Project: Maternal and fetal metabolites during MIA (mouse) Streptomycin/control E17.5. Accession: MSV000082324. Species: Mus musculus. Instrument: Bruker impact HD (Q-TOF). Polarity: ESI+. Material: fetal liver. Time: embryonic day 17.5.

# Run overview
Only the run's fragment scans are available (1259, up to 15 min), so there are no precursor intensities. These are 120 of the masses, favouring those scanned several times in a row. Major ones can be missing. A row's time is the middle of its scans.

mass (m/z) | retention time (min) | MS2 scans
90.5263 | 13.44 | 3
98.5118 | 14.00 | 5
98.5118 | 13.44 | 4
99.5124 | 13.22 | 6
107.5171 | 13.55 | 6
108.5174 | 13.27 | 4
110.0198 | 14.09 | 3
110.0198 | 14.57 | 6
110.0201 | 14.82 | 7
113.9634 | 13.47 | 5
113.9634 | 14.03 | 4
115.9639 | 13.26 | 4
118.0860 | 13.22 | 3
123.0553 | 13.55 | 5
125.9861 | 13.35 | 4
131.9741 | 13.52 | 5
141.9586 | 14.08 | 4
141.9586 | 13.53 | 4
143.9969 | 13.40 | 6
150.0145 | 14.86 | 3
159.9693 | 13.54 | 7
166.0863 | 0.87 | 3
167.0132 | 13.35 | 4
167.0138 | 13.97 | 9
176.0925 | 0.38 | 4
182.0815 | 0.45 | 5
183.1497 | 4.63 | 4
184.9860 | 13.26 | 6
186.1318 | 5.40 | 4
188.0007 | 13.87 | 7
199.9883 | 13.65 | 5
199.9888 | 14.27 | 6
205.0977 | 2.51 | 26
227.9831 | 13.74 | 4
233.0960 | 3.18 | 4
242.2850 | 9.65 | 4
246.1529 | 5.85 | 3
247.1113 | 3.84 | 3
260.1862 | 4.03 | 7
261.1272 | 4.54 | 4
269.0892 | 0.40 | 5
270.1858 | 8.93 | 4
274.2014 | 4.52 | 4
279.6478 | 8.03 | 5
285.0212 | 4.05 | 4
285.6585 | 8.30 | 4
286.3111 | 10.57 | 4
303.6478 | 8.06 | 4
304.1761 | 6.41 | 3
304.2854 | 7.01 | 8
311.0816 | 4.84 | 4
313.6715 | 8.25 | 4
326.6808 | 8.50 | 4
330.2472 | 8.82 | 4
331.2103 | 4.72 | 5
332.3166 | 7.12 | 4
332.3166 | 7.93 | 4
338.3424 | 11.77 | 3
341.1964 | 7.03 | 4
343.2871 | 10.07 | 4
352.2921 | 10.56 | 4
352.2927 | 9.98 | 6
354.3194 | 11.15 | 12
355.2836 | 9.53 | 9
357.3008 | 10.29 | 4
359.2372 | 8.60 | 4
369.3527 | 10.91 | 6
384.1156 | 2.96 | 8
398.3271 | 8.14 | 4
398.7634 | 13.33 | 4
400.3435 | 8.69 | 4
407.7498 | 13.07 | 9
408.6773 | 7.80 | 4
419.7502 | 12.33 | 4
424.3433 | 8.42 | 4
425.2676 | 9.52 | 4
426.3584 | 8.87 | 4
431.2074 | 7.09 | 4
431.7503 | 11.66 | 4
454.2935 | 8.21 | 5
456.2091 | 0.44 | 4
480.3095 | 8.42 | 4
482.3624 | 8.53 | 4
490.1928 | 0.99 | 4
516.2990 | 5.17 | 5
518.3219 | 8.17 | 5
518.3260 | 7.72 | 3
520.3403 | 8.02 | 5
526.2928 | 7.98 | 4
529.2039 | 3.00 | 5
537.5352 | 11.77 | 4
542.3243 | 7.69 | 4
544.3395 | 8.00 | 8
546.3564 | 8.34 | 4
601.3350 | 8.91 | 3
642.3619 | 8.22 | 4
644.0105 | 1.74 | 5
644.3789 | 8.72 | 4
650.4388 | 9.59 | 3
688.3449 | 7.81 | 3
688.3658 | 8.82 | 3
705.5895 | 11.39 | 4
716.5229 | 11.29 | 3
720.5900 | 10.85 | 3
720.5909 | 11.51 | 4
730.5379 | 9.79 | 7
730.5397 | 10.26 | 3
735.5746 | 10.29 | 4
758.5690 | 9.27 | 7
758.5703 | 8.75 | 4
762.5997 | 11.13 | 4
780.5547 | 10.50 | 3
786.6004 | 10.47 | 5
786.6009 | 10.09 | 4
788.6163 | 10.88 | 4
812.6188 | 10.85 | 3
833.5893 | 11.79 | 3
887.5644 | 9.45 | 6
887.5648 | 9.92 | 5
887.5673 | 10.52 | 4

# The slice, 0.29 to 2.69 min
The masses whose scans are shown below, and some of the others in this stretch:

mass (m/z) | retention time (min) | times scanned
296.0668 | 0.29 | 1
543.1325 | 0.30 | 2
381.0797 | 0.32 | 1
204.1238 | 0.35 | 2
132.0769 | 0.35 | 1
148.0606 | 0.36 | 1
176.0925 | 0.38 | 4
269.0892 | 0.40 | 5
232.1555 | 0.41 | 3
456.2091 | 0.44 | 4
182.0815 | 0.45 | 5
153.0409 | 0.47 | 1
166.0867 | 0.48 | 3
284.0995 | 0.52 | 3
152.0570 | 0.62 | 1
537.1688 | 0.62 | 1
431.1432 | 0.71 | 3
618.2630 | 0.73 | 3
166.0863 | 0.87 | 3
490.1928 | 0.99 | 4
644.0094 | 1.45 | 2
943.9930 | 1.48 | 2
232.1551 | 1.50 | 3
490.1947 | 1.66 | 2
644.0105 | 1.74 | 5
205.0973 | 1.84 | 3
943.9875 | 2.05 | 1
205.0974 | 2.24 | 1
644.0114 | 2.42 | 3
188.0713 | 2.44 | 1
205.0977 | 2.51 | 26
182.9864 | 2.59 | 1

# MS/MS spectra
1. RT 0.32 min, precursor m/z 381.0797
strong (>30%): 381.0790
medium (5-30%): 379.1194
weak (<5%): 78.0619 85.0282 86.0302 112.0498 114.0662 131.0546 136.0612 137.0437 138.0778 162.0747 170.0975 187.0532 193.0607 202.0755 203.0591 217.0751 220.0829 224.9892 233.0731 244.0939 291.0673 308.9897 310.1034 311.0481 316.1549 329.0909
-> Low-mass fragments fit 170.0975 C12H12N+, 112.0498 C4H6N3O+.

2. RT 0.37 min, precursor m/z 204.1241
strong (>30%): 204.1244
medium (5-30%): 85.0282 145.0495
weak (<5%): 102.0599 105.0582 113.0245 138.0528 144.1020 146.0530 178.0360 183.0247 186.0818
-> The ion is C9H18NO4+.
Fragment ions: 85.0282: C4H5O2+; 144.1020: C7H14NO2+ loss of C2H4O2; 145.0495: C6H9O4+ loss of C3H9N; 204.1244: C9H18NO4+ (precursor)

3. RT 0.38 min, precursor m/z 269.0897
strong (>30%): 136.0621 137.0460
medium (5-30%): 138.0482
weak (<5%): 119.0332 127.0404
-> Inosine, O=c1nc[nH]c2c1ncn2C1OC(CO)C(O)C1O; C10H12N4O5, [M+H]+. No standard was run.
Structure candidates for C10H12N4O5 [M+H]+, most likely first: Inosine, O=c1nc[nH]c2c1ncn2C1OC(CO)C(O)C1O: 0.90; none of these: 0.10
Fragment ions: 136.0621: C4H10NO4+; 137.0460: C5H5N4O+ from *n1cnc2c(=O)nc[nH]c21

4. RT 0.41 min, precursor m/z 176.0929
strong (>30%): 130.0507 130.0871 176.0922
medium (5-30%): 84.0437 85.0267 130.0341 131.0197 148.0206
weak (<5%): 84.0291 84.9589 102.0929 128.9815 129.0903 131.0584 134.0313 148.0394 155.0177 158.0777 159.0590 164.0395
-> C7H14NO4+; most likely C7H13NO4 as [M+H]+. No structure assigned.
Structure candidates for C7H13NO4 [M+H]+, most likely first: Poly(gamma-ethyl L-glutamate), CCOC(=O)CCC(N)C(=O)O: 0.29; none of these: 0.71
Fragment ions: 84.0437: C4H6NO+ loss of C3H8O3; 102.0929: C5H12NO+ loss of C2H2O3; 130.0507: C5H8NO3+ loss of C2H6O; 130.0871: C6H12NO2+ loss of CH2O2; 176.0922: C7H14NO4+ (precursor)

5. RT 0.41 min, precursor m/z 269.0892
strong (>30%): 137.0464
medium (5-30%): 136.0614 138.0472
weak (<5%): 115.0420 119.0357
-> Inosine, O=c1nc[nH]c2c1ncn2C1OC(CO)C(O)C1O; C10H12N4O5, [M+H]+. No standard was run.
Structure candidates for C10H12N4O5 [M+H]+, most likely first: Inosine, O=c1nc[nH]c2c1ncn2C1OC(CO)C(O)C1O: 0.90; none of these: 0.10
Fragment ions: 136.0614: C4H10NO4+; 137.0464: C5H5N4O+ from *n1cnc2c(=O)nc[nH]c21

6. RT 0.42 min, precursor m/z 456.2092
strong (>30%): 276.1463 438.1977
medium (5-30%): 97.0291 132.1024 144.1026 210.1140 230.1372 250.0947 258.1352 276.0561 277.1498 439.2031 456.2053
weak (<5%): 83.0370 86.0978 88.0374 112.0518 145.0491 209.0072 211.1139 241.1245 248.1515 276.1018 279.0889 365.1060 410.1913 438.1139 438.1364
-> C18H34NO12+; most likely C18H33NO12 as [M+H]+. No structure assigned.
Fragment ions: 97.0291: C5H5O2+; 132.1024: C6H14NO2+; 144.1026: C7H14NO2+; 210.1140: C11H16NO3+; 241.1245: C16H17O2+; 250.0947: C9H16NO7+; 258.1352: C12H20NO5+; 276.0561: C6H14NO11+; 276.1463: C12H22NO6+; 438.1977: C18H32NO11+ loss of H2O; 456.2053: C18H34NO12+ (precursor)

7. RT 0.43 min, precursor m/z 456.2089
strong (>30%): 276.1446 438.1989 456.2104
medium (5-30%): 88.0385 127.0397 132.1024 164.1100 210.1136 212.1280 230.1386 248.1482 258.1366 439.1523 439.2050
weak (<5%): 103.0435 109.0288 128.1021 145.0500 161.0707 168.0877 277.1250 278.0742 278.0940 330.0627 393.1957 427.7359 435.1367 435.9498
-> C18H34NO12+; most likely C18H33NO12 as [M+H]+. No structure assigned.
Fragment ions: 88.0385: C3H6NO2+; 127.0397: C6H7O3+; 132.1024: C6H14NO2+; 210.1136: C11H16NO3+; 212.1280: C11H18NO3+; 230.1386: C11H20NO4+; 248.1482: C11H22NO5+; 276.1446: C12H22NO6+; 278.0742: C6H16NO11+; 438.1989: C18H32NO11+ loss of H2O; 456.2104: C18H34NO12+ (precursor)

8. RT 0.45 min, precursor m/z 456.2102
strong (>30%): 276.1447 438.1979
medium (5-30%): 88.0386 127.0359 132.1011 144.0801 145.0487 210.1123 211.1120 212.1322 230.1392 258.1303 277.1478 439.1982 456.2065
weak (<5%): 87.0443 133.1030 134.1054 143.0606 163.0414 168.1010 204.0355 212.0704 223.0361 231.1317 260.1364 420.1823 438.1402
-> C18H34NO12+; most likely C18H33NO12 as [M+H]+. No structure assigned.
Fragment ions: 87.0443: C4H7O2+; 88.0386: C3H6NO2+; 132.1011: C6H14NO2+; 144.0801: C10H10N+; 145.0487: C6H9O4+; 168.1010: C9H14NO2+; 210.1123: C11H16NO3+; 211.1120: C15H15O+; 230.1392: C11H20NO4+; 276.1447: C12H22NO6+; 438.1979: C18H32NO11+ loss of H2O; 456.2065: C18H34NO12+ (precursor)

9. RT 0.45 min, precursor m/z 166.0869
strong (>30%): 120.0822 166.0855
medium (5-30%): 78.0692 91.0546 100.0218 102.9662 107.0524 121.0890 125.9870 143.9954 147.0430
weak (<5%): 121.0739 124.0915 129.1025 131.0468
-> C9H12NO2+; most likely C9H11NO2 as [M+H]+. No structure assigned.
Structure candidates, most likely first: Cinnamic acid, O=C(O)C=Cc1ccccc1 as [M+NH4]+: 0.11; Phenylalanine, NC(Cc1ccccc1)C(=O)O as [M+H]+: 0.03; none of these: 0.86
Fragment ions: 91.0546: C7H7+ loss of C2H5NO2; 120.0822: C8H10N+ loss of CH2O2; 166.0855: C9H12NO2+ (precursor)

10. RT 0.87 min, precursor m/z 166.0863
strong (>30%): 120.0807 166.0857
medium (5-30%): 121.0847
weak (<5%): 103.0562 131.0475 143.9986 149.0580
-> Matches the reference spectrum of Phenylalanine. Formula C9H11NO2, ion [M+H]+, structure NC(Cc1ccccc1)C(=O)O.
Fragment ions: 120.0807: C8H10N+ loss of CH2O2; 166.0857: C9H12NO2+ (precursor)

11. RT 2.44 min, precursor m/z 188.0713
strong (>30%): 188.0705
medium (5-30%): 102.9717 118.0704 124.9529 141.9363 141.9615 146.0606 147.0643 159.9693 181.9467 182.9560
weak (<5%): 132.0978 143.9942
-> The ion is C11H10NO2+.

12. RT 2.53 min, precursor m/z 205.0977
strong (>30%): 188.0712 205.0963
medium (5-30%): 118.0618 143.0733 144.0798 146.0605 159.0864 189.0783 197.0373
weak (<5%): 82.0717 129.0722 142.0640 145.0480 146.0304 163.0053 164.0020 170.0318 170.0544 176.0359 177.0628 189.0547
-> [M+H]+ of C11H12N2O2, probably Tryptophan, NC(Cc1c[nH]c2ccccc12)C(=O)O. Likely class: Indoles and derivatives. This scan alone may not settle the call.
Structure candidates for C11H12N2O2 [M+H]+, most likely first: Tryptophan, NC(Cc1c[nH]c2ccccc12)C(=O)O: 0.86; none of these: 0.14
Fragment ions: 144.0798: C10H10N+ loss of CH3NO2; 146.0605: C9H8NO+ loss of C2H5NO; 188.0712: C11H10NO2+ loss of NH3; 205.0963: C11H13N2O2+ (precursor)

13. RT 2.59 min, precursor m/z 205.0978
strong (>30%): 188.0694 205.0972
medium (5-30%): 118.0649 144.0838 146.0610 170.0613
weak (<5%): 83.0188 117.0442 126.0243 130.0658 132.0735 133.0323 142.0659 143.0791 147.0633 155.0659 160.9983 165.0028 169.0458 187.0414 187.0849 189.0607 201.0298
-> Ion formula probably C11H13N2O2+. This scan alone may not settle the call.

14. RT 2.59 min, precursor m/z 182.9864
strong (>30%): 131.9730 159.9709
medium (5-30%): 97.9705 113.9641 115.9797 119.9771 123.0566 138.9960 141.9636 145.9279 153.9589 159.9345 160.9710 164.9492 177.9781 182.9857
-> Likely inorganic or metal-containing ion.

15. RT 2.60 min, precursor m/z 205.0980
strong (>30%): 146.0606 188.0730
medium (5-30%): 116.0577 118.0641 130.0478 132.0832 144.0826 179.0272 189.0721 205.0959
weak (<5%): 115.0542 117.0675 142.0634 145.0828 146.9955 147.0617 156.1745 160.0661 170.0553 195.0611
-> Ion formula probably C11H13N2O2+. This scan alone may not settle the call.

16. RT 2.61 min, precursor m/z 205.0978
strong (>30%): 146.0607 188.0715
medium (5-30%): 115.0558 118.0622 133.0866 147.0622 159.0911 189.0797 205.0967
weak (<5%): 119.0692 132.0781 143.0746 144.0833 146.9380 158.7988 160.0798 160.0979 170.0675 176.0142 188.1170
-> [M+H]+ of C11H12N2O2, probably Tryptophan, NC(Cc1c[nH]c2ccccc12)C(=O)O. This scan alone may not settle the call.
Structure candidates for C11H12N2O2 [M+H]+, most likely first: Tryptophan, NC(Cc1c[nH]c2ccccc12)C(=O)O: 0.84; none of these: 0.16
Fragment ions: 115.0558: C9H7+ loss of C2H6N2O2; 146.0607: C9H8NO+ loss of C2H5NO; 159.0911: C10H11N2+ tryptophan immonium; 188.0715: C11H10NO2+ loss of NH3; 205.0967: C11H13N2O2+ (precursor)

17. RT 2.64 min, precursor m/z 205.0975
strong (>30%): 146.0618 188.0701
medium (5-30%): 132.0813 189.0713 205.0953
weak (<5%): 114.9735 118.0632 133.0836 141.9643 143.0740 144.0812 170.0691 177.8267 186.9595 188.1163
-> [M+H]+ of C11H12N2O2, probably Tryptophan, NC(Cc1c[nH]c2ccccc12)C(=O)O. This scan alone may not settle the call.
Structure candidates for C11H12N2O2 [M+H]+, most likely first: Tryptophan, NC(Cc1c[nH]c2ccccc12)C(=O)O: 0.84; none of these: 0.16
Fragment ions: 132.0813: C9H10N+ from *Cc1c[nH]c2ccccc12; 144.0812: C10H10N+ loss of CH3NO2; 188.0701: C11H10NO2+ loss of NH3; 205.0953: C11H13N2O2+ (precursor)

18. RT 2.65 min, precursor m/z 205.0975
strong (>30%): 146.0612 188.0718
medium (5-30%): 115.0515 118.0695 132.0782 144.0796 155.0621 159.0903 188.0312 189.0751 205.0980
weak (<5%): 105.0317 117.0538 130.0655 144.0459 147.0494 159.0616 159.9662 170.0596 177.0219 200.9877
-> [M+H]+ of C11H12N2O2, probably Tryptophan, NC(Cc1c[nH]c2ccccc12)C(=O)O. Likely class: Indoles and derivatives. This scan alone may not settle the call.
Structure candidates for C11H12N2O2 [M+H]+, most likely first: Tryptophan, NC(Cc1c[nH]c2ccccc12)C(=O)O: 0.87; none of these: 0.13
Fragment ions: 115.0515: C4H7N2O2+ loss of C7H6; 130.0655: C9H8N+ indolylmethyl (quinolinium); 144.0459: C9H6NO+ loss of C2H7NO; 146.0612: C9H8NO+ loss of C2H5NO; 155.0621: C10H7N2+; 170.0596: C11H8NO+ loss of H2O + NH3; 188.0718: C11H10NO2+ loss of NH3; 205.0980: C11H13N2O2+ (precursor)

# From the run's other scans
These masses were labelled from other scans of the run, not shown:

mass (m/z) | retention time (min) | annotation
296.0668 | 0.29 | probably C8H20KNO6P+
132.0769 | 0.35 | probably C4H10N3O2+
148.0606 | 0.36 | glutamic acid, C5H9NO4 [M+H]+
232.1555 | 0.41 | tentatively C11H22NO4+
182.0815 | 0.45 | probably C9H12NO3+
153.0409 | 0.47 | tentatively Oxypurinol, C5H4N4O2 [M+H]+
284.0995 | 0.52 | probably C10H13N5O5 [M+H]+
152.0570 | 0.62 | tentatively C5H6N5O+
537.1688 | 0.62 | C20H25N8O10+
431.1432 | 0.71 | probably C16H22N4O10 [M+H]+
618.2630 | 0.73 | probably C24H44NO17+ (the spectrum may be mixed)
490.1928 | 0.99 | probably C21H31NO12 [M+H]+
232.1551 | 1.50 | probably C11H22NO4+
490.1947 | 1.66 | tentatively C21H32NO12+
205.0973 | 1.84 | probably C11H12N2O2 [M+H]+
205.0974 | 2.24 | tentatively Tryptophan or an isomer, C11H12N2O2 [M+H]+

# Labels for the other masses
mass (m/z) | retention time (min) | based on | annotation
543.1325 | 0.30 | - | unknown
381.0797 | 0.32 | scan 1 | unknown
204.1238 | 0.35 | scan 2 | C9H18NO4+
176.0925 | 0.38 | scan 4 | probably C7H13NO4 [M+H]+
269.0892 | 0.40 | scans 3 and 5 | Inosine, C10H12N4O5 [M+H]+
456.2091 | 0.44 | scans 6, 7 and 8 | probably C18H33NO12 [M+H]+
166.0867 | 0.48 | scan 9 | probably C9H11NO2 [M+H]+
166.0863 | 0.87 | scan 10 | putatively Phenylalanine, C9H11NO2 [M+H]+
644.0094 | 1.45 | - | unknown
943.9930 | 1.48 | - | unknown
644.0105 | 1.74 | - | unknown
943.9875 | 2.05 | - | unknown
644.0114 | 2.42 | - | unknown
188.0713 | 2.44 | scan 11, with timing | probably [M+H-NH3]+ of the molecule that gives 205.0977 (likely Tryptophan)
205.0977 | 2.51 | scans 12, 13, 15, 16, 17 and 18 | likely Tryptophan, C11H12N2O2 [M+H]+
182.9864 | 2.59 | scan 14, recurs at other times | probably an inorganic or metal-containing ion (perhaps background, or a peak's tail)

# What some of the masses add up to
- At 2.51 min, 2 masses probably come from one molecule, likely Tryptophan (C11H12N2O2): 205.0977 [M+H]+ and 188.0713 [M+H-NH3]+.